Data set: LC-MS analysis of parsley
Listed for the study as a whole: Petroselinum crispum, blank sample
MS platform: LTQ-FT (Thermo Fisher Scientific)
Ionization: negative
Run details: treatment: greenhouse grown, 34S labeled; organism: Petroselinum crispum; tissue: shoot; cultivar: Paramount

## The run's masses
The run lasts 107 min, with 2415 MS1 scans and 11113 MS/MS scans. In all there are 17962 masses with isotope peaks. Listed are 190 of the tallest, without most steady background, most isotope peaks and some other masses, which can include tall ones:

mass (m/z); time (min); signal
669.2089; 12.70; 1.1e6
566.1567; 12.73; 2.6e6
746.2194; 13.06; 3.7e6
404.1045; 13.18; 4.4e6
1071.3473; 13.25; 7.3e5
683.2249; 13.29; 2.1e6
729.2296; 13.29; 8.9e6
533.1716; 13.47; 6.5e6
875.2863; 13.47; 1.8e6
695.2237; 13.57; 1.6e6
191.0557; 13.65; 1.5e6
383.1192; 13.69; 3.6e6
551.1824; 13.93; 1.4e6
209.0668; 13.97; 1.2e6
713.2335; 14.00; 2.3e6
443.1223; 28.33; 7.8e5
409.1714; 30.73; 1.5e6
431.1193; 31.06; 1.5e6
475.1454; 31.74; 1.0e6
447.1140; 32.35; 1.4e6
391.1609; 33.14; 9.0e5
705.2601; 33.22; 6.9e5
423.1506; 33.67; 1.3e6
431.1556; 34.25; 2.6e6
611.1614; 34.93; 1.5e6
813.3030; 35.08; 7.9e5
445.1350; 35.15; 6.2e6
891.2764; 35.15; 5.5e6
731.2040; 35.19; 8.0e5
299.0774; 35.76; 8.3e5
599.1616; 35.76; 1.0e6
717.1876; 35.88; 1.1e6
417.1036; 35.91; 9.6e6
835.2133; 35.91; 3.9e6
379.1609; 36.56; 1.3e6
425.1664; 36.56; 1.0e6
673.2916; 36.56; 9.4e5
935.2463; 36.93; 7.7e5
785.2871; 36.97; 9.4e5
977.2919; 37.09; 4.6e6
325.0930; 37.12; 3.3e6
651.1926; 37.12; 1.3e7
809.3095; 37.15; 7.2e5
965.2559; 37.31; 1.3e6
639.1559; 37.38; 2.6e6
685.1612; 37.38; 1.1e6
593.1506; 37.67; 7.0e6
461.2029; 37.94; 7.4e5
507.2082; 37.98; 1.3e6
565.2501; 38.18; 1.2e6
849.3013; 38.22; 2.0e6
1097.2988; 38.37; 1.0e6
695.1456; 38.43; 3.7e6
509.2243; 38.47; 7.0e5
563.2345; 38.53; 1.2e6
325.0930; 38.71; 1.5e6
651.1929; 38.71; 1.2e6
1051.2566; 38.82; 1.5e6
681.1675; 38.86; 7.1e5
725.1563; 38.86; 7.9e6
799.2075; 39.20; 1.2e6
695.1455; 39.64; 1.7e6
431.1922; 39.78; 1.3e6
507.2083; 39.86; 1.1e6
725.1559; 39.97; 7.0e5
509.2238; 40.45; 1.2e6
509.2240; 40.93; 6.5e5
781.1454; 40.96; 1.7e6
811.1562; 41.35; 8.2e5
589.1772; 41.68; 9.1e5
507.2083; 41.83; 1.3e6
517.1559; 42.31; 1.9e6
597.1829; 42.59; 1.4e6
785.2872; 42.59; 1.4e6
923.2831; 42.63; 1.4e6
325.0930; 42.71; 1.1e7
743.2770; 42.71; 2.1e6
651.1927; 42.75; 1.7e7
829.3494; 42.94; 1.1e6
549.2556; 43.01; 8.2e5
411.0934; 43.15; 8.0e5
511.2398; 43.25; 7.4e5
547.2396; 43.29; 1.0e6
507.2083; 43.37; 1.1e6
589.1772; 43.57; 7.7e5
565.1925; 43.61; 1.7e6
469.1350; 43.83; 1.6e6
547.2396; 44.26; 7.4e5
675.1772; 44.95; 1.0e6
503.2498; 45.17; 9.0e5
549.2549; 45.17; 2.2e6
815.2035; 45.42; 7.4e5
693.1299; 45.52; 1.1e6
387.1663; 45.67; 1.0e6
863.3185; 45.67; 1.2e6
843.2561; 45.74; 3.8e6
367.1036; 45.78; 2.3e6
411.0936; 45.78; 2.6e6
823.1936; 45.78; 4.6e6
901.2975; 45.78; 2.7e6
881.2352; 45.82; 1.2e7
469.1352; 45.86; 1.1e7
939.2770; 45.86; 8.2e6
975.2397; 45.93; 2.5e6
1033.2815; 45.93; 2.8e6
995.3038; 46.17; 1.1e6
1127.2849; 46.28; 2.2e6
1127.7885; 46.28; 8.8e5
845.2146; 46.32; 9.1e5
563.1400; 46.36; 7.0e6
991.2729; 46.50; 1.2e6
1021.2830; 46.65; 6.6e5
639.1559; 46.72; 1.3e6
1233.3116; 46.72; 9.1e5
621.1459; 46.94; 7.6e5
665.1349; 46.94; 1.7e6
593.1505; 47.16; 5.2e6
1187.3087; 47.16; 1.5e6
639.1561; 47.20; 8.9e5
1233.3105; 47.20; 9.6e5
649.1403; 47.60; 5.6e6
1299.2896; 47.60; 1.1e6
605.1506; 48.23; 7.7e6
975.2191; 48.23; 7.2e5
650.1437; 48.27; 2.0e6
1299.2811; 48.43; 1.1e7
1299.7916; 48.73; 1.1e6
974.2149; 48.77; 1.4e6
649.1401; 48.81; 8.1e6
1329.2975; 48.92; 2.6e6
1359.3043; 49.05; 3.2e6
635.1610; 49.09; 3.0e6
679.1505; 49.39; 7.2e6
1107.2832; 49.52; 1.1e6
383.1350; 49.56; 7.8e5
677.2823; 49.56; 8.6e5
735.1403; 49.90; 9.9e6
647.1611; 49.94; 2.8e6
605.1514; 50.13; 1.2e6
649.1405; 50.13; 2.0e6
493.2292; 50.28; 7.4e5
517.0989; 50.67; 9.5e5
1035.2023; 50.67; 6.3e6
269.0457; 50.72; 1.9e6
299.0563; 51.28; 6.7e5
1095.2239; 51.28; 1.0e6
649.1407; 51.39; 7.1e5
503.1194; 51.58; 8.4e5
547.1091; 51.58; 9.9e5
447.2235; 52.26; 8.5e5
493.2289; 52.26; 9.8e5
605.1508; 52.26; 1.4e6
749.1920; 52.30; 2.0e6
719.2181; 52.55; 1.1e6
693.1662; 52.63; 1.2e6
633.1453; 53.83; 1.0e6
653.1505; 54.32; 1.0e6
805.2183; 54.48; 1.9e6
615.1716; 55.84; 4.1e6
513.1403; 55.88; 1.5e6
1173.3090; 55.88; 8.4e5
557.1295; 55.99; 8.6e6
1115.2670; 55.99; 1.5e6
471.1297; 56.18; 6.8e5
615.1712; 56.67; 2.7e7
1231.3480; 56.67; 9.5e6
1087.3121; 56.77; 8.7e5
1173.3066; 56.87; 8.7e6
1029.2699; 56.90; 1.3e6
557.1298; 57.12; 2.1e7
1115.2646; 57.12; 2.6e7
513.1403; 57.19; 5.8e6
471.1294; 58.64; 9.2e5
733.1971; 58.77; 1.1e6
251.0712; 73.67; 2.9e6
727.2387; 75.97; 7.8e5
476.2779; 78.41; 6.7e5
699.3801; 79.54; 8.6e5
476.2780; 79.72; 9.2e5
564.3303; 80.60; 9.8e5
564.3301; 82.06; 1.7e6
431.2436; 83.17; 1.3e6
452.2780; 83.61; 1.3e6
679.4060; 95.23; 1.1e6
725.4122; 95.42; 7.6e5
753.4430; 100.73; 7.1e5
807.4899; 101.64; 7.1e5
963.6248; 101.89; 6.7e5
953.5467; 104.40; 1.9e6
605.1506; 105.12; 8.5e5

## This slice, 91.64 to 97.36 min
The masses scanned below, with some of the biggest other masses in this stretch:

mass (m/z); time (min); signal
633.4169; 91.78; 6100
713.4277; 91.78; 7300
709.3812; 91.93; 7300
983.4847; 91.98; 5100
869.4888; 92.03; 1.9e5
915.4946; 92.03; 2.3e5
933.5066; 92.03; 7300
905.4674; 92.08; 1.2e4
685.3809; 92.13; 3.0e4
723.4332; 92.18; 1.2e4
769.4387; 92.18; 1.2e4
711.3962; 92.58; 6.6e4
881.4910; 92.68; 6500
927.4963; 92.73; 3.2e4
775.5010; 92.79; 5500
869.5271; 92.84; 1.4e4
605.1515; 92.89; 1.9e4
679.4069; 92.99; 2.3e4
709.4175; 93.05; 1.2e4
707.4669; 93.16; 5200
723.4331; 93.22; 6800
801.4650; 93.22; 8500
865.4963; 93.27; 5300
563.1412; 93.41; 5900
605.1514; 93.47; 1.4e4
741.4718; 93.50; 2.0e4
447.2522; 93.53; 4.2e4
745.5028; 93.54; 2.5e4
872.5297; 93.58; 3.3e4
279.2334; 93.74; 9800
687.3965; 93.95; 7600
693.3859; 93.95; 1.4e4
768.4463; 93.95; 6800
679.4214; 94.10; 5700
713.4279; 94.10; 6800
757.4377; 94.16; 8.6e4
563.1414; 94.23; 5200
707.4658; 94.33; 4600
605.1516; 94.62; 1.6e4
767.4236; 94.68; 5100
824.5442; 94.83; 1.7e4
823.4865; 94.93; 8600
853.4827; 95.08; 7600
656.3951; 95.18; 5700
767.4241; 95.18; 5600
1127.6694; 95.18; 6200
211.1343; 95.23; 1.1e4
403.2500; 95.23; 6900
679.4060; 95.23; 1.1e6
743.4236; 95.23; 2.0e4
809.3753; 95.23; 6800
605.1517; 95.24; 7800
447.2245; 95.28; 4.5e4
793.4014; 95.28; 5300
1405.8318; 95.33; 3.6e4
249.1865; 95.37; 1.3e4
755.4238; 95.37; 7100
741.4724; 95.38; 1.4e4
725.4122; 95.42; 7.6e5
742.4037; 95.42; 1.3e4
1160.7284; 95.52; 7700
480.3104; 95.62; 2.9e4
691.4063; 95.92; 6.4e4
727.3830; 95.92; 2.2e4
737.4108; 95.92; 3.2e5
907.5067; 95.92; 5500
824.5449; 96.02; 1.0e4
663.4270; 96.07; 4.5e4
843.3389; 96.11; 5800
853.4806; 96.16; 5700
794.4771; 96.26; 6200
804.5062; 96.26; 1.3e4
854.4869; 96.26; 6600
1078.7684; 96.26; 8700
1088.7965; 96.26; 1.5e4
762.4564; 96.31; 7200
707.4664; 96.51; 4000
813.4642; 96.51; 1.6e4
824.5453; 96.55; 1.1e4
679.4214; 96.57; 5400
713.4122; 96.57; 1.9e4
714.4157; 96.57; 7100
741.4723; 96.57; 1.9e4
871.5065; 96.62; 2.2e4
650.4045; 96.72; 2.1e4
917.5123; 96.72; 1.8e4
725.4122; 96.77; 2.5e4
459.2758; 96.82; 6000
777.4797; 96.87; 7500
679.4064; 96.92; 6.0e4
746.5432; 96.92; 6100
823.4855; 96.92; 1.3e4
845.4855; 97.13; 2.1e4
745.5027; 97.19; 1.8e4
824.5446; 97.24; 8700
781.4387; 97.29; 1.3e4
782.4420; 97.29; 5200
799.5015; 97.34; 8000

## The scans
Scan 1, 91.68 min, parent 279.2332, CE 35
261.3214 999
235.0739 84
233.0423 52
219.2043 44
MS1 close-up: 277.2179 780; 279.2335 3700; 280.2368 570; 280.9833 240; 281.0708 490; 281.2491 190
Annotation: Best ion formula, uncertain: C18H31O2-. Some main peaks are unassigned, so the spectrum may be mixed.

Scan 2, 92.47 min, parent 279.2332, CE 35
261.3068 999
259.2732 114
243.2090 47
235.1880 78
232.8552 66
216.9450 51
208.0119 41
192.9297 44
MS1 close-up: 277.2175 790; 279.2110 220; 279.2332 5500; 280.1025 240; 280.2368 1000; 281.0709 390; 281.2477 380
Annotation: Best ion formula, uncertain: C18H31O2-. Another ion of the same compound would help confirm this. Some main peaks are unassigned, so the spectrum may be mixed.

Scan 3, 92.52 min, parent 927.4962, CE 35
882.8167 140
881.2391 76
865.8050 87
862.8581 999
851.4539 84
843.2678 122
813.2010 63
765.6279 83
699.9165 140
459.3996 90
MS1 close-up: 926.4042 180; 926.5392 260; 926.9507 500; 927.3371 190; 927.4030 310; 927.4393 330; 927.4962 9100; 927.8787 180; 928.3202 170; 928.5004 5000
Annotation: Best ion formula, uncertain: C47H75O18-. A better scan would help confirm this. Some main peaks are unassigned, so the spectrum may be mixed.

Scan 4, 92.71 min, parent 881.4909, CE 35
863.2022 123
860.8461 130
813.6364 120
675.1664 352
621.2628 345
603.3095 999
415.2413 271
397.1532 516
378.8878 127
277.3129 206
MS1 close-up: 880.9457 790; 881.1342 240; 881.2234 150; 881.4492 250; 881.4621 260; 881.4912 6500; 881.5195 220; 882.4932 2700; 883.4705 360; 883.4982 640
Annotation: Best ion formula, uncertain: C46H73O16-. Another ion of the same compound would help confirm this. Some main peaks are unassigned, so the spectrum may be mixed.

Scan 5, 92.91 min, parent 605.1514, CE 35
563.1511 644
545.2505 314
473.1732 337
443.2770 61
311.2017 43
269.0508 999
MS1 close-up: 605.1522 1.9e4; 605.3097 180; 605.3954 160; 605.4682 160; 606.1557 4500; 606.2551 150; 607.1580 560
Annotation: Best ion formula, uncertain: C28H29O15-. A better scan would help confirm this. Some main peaks are unassigned, so the spectrum may be mixed.

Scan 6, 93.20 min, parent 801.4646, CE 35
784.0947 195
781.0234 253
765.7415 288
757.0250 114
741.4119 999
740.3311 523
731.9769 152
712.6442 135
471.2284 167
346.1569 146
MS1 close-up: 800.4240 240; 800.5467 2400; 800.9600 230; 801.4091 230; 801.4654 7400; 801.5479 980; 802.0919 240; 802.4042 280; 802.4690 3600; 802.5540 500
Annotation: Best ion formula, uncertain: C41H69O15-. A better scan would help confirm this. Some main peaks are unassigned, so the spectrum may be mixed.

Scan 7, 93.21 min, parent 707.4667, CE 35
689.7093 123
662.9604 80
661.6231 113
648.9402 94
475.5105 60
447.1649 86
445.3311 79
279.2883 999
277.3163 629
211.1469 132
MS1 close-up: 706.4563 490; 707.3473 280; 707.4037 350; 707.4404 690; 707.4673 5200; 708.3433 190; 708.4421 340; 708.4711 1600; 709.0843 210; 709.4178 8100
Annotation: Best ion formula, uncertain: C40H68O8P-. A better scan would help confirm this. Some main peaks are unassigned, so the spectrum may be mixed.

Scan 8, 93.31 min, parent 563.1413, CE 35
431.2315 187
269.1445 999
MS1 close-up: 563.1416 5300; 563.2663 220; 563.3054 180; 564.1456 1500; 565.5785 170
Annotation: The ion is C26H27O14-. A better scan would help confirm this. Some main peaks are unassigned, so the spectrum may be mixed.

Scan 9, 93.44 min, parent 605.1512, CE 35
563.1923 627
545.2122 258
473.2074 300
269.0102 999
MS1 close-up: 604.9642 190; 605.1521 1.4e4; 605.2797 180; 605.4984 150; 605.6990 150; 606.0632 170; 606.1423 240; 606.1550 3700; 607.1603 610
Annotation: Best ion formula, uncertain: C28H29O15-. Some main peaks are unassigned, so the spectrum may be mixed.

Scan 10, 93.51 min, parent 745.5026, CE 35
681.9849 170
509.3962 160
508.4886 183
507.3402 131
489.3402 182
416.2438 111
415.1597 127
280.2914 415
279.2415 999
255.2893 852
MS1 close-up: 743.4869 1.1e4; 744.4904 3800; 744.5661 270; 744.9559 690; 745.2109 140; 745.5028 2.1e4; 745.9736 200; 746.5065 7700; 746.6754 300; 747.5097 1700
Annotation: Best ion formula, uncertain: C40H74O10P-. A better scan would help confirm this. Some main peaks are unassigned, so the spectrum may be mixed.

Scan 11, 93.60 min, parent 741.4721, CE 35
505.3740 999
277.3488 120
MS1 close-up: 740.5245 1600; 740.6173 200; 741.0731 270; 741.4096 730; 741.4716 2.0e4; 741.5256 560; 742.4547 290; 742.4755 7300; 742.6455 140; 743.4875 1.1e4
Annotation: Best ion formula, uncertain: C40H70O10P-.

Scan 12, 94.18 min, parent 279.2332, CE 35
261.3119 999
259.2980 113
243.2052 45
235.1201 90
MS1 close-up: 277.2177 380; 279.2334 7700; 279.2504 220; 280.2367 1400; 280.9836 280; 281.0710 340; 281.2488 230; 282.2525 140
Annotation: Best ion formula, uncertain: C18H31O2-. Some main peaks are unassigned, so the spectrum may be mixed.

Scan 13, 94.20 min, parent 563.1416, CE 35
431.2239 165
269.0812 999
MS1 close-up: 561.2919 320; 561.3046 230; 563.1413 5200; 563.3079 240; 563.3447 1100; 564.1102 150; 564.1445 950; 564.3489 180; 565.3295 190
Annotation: Best ion formula, uncertain: C26H27O14-. Estimated probability 0.66.
Peak assignments:
  269.0812: C16H13O4-

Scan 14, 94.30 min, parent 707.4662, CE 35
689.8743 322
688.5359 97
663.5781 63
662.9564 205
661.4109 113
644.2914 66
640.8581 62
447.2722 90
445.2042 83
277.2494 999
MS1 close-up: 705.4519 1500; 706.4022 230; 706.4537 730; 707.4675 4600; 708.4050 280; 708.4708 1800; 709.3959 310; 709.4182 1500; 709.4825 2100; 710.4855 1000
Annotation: Best ion formula, uncertain: C40H68O8P-. A better scan would help confirm this. Some main peaks are unassigned, so the spectrum may be mixed.

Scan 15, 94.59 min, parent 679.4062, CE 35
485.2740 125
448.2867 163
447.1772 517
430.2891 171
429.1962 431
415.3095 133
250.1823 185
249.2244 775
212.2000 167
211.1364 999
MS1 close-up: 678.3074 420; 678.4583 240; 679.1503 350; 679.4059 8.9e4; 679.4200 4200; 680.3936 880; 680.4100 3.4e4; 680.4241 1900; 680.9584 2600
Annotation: Best ion formula, uncertain: C37H59O11-. Another ion of the same compound would help confirm this. Some main peaks are unassigned, so the spectrum may be mixed.

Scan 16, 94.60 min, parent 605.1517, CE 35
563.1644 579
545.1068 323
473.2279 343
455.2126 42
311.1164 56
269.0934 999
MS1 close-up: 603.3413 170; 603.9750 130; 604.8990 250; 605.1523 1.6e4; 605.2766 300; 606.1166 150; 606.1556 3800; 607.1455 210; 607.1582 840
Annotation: Best ion formula, uncertain: C28H29O15-. A better scan would help confirm this. Some main peaks are unassigned, so the spectrum may be mixed.

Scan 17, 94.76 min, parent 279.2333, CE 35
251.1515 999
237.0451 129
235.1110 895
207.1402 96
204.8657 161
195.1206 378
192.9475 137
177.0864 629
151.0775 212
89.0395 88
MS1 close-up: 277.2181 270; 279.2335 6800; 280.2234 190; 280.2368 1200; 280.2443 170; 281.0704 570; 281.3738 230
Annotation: Best ion formula, uncertain: C18H31O2-. Some main peaks are unassigned, so the spectrum may be mixed.

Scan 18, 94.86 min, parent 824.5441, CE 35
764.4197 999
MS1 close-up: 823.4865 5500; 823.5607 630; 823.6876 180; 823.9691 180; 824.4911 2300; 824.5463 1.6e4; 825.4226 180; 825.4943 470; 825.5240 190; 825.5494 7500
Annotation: Best ion formula, uncertain: C45H79NO10P-. Some main peaks are unassigned, so the spectrum may be mixed.

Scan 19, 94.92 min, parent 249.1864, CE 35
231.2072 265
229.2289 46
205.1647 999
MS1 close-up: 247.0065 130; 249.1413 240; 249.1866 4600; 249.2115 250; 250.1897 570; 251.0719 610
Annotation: Best ion formula, uncertain: C16H25O2-. Some main peaks are unassigned, so the spectrum may be mixed.

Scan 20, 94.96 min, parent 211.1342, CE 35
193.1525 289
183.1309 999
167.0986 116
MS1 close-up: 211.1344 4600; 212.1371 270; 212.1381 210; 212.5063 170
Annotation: Best ion formula, uncertain: C12H19O3-. A better scan would help confirm this. Some main peaks are unassigned, so the spectrum may be mixed.

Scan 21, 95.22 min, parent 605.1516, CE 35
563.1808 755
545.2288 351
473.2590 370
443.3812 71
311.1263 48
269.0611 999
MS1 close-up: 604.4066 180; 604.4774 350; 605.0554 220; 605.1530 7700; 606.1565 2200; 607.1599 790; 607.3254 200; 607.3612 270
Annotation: Best ion formula, uncertain: C28H29O15-. A better scan would help confirm this. Some main peaks are unassigned, so the spectrum may be mixed.

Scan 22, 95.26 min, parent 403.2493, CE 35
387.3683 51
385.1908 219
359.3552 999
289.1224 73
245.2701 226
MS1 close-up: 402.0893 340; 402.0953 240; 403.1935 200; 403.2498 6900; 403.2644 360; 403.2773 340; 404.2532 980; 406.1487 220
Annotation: Best ion formula, uncertain: C24H35O5-. A better scan would help confirm this. Some main peaks are unassigned, so the spectrum may be mixed.

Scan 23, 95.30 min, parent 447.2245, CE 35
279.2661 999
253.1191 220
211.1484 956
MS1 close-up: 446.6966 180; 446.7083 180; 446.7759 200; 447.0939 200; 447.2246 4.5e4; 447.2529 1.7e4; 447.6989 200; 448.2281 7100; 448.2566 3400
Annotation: The ion is C21H35O10-. A better scan would help confirm this. Some main peaks are unassigned, so the spectrum may be mixed.

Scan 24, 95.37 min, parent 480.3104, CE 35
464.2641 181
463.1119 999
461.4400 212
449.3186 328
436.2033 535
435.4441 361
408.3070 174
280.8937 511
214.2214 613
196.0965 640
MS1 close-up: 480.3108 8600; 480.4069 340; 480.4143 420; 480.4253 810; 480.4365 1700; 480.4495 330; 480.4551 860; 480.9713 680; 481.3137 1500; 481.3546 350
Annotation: Best ion formula, uncertain: C23H47NO7P-. A better scan would help confirm this. Some main peaks are unassigned, so the spectrum may be mixed.

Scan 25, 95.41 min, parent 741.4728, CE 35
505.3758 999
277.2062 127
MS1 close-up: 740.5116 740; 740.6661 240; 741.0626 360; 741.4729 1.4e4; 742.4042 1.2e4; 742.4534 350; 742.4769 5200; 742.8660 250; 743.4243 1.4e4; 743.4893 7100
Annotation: Formula candidates: C39H71N2O7P2- 0.19.

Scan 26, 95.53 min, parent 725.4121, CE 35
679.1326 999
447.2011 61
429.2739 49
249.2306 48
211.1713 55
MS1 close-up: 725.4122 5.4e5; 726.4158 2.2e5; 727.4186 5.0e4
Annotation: Best ion formula, uncertain: C38H61O13-. A better scan would help confirm this. Some main peaks are unassigned, so the spectrum may be mixed.

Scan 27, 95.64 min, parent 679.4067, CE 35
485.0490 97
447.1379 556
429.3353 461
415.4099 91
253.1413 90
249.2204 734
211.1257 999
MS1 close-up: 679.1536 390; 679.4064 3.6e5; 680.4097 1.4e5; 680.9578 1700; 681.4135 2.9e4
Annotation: Best ion formula, uncertain: C37H59O11-. A better scan would help confirm this. Some main peaks are unassigned, so the spectrum may be mixed.

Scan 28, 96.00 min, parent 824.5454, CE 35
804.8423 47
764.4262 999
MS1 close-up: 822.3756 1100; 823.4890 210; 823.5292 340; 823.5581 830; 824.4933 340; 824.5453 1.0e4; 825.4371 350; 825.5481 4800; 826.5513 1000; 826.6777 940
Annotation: Best ion formula, uncertain: C45H79NO10P-. A better scan would help confirm this. Some main peaks are unassigned, so the spectrum may be mixed.

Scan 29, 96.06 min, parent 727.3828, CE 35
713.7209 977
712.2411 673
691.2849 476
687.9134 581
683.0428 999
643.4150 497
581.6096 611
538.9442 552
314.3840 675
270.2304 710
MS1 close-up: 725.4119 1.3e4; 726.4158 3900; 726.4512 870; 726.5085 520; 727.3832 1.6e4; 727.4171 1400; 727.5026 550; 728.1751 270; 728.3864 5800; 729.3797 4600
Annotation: Best ion formula, uncertain: C38H60ClO11-. Another ion of the same compound would help confirm this. Some main peaks are unassigned, so the spectrum may be mixed.

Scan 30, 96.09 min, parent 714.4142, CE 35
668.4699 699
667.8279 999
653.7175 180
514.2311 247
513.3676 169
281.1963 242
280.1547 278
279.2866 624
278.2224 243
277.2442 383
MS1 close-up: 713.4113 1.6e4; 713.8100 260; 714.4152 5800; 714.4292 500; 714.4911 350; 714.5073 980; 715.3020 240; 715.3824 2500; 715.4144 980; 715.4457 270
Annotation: Best ion formula, uncertain: C37H61O13-. What was isolated is the M+1 isotope of that ion.

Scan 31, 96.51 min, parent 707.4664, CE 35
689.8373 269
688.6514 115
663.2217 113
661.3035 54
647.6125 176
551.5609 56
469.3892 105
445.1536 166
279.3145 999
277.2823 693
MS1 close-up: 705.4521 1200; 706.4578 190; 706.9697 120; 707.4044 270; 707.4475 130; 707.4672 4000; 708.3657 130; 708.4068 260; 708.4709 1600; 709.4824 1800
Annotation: Best ion formula, uncertain: C40H68O8P-. A better scan would help confirm this. Some main peaks are unassigned, so the spectrum may be mixed.

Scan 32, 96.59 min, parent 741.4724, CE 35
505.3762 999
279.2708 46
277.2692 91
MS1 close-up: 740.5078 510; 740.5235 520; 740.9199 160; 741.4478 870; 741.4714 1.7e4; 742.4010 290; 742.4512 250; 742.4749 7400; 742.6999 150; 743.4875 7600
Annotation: Formula candidates: C40H70O10P- 0.61. Top candidate: [M-H]- of C40H71O10P.

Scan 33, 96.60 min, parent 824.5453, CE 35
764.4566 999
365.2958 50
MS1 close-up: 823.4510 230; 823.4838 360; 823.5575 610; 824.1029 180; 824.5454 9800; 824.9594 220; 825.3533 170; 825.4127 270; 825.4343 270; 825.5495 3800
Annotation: Best ion formula, uncertain: C45H79NO10P-.

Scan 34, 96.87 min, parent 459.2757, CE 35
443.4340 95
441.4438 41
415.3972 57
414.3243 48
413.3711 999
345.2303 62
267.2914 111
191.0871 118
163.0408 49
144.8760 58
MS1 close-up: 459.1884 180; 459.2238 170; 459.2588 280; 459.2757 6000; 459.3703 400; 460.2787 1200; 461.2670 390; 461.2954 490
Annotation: Best ion formula, uncertain: C27H39O6-. A better scan would help confirm this. Some main peaks are unassigned, so the spectrum may be mixed.

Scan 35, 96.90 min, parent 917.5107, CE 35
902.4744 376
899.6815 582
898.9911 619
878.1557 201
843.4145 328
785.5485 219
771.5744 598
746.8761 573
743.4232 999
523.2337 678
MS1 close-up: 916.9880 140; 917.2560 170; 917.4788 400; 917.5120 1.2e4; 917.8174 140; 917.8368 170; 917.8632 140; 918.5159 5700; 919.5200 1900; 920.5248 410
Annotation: Best ion formula, uncertain: C46H77O18-. A better scan would help confirm this. Some main peaks are unassigned, so the spectrum may be mixed.

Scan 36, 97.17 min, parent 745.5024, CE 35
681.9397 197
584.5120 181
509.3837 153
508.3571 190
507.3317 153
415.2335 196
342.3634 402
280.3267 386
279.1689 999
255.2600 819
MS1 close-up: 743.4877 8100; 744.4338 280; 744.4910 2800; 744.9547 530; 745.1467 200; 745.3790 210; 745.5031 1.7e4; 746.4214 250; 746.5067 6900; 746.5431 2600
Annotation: Best ion formula, uncertain: C40H74O10P-. Some main peaks are unassigned, so the spectrum may be mixed.

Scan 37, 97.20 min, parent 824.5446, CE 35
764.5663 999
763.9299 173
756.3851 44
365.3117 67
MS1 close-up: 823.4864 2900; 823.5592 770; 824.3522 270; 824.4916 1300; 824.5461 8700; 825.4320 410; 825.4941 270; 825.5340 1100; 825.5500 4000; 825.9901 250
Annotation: Best ion formula, uncertain: C45H79NO10P-.

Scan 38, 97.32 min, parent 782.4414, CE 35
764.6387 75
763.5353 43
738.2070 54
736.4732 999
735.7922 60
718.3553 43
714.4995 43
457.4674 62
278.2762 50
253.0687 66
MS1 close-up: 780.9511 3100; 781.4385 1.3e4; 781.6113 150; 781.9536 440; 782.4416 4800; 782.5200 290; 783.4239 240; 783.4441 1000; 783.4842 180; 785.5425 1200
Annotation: Best ion formula, uncertain: C41H65O14-. What was isolated is the M+1 isotope of that ion.

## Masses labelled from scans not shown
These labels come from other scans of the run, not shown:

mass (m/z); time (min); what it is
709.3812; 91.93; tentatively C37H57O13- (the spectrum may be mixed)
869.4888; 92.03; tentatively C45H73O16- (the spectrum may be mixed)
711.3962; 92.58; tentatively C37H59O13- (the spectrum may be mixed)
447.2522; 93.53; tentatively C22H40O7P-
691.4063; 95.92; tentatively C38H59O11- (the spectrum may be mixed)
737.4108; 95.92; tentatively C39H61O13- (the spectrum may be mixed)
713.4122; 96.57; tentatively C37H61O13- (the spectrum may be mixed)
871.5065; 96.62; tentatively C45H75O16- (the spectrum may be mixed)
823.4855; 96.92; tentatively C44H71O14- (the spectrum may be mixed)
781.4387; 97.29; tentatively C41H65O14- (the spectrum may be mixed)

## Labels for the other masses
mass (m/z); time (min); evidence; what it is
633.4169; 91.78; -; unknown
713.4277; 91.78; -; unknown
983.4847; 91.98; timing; probably [M+CF3COO]- of the molecule that gives 869.4888 (tentatively C45H74O16)
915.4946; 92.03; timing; probably [M+HCOO]- of the molecule that gives 869.4888 (tentatively C45H74O16)
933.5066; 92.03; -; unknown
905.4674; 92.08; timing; probably [M+Cl]- of the molecule that gives 869.4888 (tentatively C45H74O16)
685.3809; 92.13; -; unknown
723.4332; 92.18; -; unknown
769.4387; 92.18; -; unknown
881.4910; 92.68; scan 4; tentatively C46H73O16- (the spectrum may be mixed)
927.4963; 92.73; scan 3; tentatively C47H75O18- (the spectrum may be mixed)
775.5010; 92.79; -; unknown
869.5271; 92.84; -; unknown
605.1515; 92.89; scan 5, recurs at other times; tentatively C28H29O15- (the spectrum may be mixed) (perhaps background, or a peak's tail)
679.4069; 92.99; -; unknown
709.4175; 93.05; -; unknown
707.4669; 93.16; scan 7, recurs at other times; tentatively C40H68O8P- (the spectrum may be mixed) (perhaps background, or a peak's tail)
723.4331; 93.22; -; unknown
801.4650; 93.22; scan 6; tentatively C41H69O15- (the spectrum may be mixed)
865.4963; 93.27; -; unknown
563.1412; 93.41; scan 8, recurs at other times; probably C26H27O14- (the spectrum may be mixed) (perhaps background, or a peak's tail)
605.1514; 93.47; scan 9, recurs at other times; tentatively C28H29O15- (the spectrum may be mixed) (perhaps background, or a peak's tail)
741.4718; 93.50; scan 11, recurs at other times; tentatively C40H70O10P- (perhaps background, or a peak's tail)
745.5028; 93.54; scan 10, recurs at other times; tentatively C40H74O10P- (the spectrum may be mixed) (perhaps background, or a peak's tail)
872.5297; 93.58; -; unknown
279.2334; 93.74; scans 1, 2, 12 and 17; tentatively C18H31O2- (the spectrum may be mixed)
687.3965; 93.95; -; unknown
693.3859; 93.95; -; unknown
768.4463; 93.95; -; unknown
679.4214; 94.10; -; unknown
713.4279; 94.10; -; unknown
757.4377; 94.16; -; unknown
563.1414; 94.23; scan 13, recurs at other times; tentatively C26H27O14- (perhaps background, or a peak's tail)
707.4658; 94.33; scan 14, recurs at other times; tentatively C40H68O8P- (the spectrum may be mixed) (perhaps background, or a peak's tail)
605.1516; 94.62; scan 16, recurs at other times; tentatively C28H29O15- (the spectrum may be mixed) (perhaps background, or a peak's tail)
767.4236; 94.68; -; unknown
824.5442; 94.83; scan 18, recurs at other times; tentatively C45H79NO10P- (the spectrum may be mixed) (perhaps background, or a peak's tail)
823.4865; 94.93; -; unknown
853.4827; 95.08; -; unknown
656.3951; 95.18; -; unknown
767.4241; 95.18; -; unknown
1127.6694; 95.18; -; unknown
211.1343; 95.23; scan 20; tentatively C12H19O3- (the spectrum may be mixed)
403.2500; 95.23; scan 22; tentatively C24H35O5- (the spectrum may be mixed)
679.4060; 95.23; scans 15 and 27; tentatively C37H59O11- (the spectrum may be mixed)
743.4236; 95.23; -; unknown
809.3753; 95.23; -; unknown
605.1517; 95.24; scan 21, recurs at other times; tentatively C28H29O15- (the spectrum may be mixed) (perhaps background, or a peak's tail)
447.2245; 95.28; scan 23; probably C21H35O10- (the spectrum may be mixed)
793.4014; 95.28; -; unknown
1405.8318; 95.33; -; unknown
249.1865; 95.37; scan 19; tentatively C16H25O2- (the spectrum may be mixed)
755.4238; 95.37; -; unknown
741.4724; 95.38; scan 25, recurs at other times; unknown (perhaps background, or a peak's tail)
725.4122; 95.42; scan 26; tentatively C38H61O13- (the spectrum may be mixed)
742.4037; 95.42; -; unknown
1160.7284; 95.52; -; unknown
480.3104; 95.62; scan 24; tentatively C23H47NO7P- (the spectrum may be mixed)
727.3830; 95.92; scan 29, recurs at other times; tentatively C38H60ClO11- (the spectrum may be mixed) (perhaps background, or a peak's tail)
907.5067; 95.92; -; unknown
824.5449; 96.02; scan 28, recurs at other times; tentatively C45H79NO10P- (the spectrum may be mixed) (perhaps background, or a peak's tail)
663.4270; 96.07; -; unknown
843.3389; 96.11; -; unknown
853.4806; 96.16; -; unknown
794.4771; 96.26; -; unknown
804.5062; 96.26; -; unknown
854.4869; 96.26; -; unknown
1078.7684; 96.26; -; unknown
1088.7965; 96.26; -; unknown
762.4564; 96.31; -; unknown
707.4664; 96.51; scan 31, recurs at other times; tentatively C40H68O8P- (the spectrum may be mixed) (perhaps background, or a peak's tail)
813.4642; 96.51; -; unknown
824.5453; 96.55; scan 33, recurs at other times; tentatively C45H79NO10P- (perhaps background, or a peak's tail)
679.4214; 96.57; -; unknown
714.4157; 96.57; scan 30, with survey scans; probably an isotope peak of 713.4122
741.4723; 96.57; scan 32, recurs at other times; unknown (perhaps background, or a peak's tail)
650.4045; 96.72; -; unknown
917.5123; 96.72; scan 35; tentatively C46H77O18- (the spectrum may be mixed)
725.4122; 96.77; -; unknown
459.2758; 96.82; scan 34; tentatively C27H39O6- (the spectrum may be mixed)
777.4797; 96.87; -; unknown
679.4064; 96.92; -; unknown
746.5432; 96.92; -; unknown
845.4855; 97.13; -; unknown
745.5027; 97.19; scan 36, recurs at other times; tentatively C40H74O10P- (the spectrum may be mixed) (perhaps background, or a peak's tail)
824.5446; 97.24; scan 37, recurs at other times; tentatively C45H79NO10P- (perhaps background, or a peak's tail)
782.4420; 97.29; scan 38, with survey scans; probably an isotope peak of 781.4387
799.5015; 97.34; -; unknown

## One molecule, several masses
- At 92.03 min, 4 masses probably come from one molecule, C45H74O16: 869.4888 [M-H]-, 915.4946 [M+HCOO]-, 905.4674 [M+Cl]- and 983.4847 [M+CF3COO]-.